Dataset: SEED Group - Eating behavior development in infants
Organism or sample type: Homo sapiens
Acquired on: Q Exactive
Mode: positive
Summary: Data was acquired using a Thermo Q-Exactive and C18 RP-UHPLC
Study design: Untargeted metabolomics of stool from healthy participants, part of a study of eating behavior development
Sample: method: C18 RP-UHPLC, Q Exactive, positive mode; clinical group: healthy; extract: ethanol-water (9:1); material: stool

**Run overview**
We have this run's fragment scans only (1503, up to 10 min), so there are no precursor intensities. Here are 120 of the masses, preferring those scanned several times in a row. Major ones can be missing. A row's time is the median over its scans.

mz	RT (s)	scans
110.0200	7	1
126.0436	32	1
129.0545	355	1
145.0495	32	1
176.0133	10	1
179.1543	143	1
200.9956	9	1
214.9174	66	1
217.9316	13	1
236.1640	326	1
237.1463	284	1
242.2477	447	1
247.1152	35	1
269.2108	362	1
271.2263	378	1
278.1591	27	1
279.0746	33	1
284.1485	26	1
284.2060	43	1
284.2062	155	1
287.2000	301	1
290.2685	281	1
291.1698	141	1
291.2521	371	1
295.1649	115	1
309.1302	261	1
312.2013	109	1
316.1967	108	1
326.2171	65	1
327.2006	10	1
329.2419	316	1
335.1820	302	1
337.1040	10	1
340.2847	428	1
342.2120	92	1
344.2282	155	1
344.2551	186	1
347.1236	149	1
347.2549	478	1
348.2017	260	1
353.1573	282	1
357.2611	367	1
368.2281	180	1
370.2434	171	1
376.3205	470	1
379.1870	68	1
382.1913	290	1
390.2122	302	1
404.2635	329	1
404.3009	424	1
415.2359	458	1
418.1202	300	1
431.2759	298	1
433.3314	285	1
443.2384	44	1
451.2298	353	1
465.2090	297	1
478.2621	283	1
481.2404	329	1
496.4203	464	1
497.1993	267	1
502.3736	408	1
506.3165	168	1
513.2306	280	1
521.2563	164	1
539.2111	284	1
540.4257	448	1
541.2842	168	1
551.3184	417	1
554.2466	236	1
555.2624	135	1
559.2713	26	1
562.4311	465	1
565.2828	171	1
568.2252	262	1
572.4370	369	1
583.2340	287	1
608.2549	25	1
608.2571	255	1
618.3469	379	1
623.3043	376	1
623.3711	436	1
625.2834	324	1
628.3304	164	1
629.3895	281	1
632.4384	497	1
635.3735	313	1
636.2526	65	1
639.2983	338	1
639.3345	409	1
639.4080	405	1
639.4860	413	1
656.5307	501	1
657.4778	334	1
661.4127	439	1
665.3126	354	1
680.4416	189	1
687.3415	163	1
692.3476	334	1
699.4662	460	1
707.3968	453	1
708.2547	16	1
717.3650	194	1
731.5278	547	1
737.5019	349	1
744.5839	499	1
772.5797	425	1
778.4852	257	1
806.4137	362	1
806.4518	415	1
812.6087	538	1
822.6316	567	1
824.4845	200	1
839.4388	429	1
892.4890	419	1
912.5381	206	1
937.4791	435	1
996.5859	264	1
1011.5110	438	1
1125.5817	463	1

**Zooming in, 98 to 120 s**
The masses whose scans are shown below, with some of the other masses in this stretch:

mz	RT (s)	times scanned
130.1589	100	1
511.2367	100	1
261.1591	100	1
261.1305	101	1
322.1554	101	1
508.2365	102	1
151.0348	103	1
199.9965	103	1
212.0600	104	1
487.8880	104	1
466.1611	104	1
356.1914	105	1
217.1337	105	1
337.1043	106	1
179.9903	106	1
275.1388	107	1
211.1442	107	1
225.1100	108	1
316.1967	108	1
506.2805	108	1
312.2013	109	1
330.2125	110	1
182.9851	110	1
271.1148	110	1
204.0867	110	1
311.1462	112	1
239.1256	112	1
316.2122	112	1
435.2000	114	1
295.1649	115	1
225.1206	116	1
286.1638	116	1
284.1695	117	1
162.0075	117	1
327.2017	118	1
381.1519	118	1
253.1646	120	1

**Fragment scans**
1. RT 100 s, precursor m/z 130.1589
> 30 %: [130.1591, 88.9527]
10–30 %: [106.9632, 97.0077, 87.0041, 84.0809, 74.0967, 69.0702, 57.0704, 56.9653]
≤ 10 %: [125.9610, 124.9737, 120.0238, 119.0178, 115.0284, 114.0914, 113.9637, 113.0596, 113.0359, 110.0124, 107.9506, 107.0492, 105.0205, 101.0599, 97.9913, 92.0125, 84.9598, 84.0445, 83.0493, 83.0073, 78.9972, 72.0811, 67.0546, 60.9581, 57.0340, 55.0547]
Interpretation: The ion is C8H20N+.

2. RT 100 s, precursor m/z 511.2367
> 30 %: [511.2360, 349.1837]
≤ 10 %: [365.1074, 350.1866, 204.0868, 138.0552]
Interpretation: Mass differences fit C6H10O5 to 349.1837. Small ions: 138.0552 C7H8NO2+. No formula scored well. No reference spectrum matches.

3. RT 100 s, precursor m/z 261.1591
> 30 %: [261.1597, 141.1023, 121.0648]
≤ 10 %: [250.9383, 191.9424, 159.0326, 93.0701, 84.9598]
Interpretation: Best ion formula, uncertain: C15H21N2O2+. The call may need more than this one scan. Confidence 0.60.
Assigned peaks: 93.0701 = C7H9+ | 121.0648 = C8H9O+ | 141.1023 = C7H13N2O+ | 261.1597 = precursor

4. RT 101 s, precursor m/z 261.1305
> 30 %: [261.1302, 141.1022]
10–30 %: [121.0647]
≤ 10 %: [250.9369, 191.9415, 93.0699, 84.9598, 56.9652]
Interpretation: The ion is C10H22NaO6+. This ion alone may not settle the call.

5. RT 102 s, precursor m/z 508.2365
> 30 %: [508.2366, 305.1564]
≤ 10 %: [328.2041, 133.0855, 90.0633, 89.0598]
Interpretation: Ion C20H39NNaO12+, likely [M+Na]+ of C20H39NO12; structure open. Confidence 0.83.
Possible structures for C20H39NO12 [M+Na]+ (probability): CC(=O)NC1C(OCCOCCOCCOCCOCCOCCO)OC(CO)C(O)C1O (in silico), p=0.21 | none of these, p=0.79
Assigned peaks: 89.0598 = C4H9O2+ | 305.1564 = C12H26NaO7+ | 508.2366 = precursor

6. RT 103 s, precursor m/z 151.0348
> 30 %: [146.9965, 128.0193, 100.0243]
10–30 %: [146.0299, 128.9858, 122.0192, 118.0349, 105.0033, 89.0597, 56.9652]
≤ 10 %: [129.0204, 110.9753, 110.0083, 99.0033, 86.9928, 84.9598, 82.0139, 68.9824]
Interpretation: Likely magnesium adduct ion: MgC5H7N2O2+. A better scan would help confirm this. Confidence 0.77.

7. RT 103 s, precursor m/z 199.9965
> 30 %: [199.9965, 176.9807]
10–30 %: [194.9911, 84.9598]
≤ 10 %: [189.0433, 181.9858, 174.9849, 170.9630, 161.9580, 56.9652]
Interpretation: Reads as inorganic or metal-containing ion. Confidence 0.80.

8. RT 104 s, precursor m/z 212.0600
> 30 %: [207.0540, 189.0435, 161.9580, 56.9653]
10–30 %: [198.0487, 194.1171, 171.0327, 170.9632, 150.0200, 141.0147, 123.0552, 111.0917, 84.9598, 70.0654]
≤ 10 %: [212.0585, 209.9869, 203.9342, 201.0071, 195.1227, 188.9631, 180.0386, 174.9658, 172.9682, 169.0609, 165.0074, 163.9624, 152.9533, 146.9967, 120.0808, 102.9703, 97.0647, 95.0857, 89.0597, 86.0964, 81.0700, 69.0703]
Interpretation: Small ions: 120.0808 C8H10N+, 111.0917 C6H11N2+, 89.0597 C4H9O2+, 86.0964 C5H12N+, 70.0654 C4H8N+, 69.0703 C5H9+. No formula scored well. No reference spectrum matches.

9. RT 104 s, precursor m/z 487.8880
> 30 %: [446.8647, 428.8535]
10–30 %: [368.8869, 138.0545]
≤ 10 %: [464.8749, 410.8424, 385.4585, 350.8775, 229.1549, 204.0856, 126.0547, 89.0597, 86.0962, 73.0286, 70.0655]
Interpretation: Reads as inorganic or metal-containing ion. Confidence 0.80.

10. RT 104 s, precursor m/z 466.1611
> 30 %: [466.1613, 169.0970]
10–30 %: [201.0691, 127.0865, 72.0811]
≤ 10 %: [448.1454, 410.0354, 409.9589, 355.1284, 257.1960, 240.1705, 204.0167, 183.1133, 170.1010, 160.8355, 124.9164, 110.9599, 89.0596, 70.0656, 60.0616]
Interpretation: Small ions: 89.0596 C4H9O2+, 72.0811 C4H10N+, 70.0656 C4H8N+. Tentative formulas, best first: C24H24N3O7+ 0.29. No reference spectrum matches.

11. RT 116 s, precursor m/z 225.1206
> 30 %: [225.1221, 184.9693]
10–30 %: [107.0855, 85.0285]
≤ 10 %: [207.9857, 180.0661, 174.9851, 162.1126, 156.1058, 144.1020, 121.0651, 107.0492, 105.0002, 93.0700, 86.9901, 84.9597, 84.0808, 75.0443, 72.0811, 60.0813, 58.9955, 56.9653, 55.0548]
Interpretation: The ion is C9H18N2NaO3+. This ion alone may not settle the call.

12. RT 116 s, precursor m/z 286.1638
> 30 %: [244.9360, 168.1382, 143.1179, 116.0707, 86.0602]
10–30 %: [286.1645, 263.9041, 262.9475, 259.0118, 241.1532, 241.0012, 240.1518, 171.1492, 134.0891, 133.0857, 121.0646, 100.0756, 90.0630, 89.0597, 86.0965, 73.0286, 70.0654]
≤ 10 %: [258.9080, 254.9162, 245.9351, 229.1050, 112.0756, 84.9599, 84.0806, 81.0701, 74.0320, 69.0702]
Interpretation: Small ions: 116.0707 C5H10NO2+, 89.0597 C4H9O2+, 86.0965 C5H12N+, 86.0602 C4H8NO+, 84.0806 C5H10N+, 73.0286 C3H5O2+, 70.0654 C4H8N+. No formula scored well. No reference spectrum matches.

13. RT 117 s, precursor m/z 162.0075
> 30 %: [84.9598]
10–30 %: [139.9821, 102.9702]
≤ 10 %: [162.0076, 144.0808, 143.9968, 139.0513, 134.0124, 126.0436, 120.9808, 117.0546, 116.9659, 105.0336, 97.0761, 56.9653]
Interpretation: Reads as metal adduct ion. Confidence 0.64.

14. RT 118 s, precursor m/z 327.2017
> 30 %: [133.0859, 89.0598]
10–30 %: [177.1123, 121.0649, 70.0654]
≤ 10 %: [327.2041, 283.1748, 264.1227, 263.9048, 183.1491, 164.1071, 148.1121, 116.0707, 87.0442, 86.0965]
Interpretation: Small ions: 148.1121 C10H14N+, 116.0707 C5H10NO2+, 89.0598 C4H9O2+, 87.0442 C4H7O2+, 86.0965 C5H12N+, 70.0654 C4H8N+. Tentative formulas, best first: C15H27N4O4+ 0.20. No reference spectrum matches.

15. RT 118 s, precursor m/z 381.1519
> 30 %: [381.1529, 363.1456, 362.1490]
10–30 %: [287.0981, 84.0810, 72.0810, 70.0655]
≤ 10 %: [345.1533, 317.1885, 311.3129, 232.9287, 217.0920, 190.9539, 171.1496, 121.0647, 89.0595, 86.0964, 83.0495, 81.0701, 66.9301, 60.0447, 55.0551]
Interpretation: Small ions: 171.1496 C9H19N2O+, 89.0595 C4H9O2+, 86.0964 C5H12N+, 84.0810 C5H10N+, 83.0495 C5H7O+, 81.0701 C6H9+, 72.0810 C4H10N+, 70.0655 C4H8N+, 60.0447 C2H6NO+, 55.0551 C4H7+. No formula scored well. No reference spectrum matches.

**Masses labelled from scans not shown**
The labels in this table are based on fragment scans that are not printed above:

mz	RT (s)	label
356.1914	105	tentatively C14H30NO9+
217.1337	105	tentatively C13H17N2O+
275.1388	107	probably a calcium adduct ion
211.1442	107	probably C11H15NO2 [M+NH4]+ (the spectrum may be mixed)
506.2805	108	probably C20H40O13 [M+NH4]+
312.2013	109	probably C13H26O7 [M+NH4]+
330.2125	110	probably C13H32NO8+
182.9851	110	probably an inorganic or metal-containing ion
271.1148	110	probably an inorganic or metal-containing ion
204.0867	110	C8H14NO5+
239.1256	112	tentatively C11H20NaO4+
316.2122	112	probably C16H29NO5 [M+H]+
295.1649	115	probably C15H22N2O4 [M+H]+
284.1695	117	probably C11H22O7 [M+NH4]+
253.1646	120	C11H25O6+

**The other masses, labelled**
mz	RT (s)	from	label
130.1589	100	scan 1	probably C8H20N+
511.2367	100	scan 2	unknown
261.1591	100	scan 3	tentatively C15H21N2O2+
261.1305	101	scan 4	probably C10H22NaO6+
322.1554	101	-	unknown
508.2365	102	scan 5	probably C20H39NO12 [M+Na]+
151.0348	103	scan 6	probably a magnesium adduct ion
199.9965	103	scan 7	probably an inorganic or metal-containing ion
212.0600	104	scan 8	unknown
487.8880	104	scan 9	probably an inorganic or metal-containing ion
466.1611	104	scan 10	unknown
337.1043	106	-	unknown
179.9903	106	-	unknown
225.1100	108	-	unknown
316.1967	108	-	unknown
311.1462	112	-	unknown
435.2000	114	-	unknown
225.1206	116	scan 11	probably C9H18N2NaO3+
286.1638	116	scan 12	unknown
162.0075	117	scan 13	probably a metal adduct ion
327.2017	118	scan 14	unknown
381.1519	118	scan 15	unknown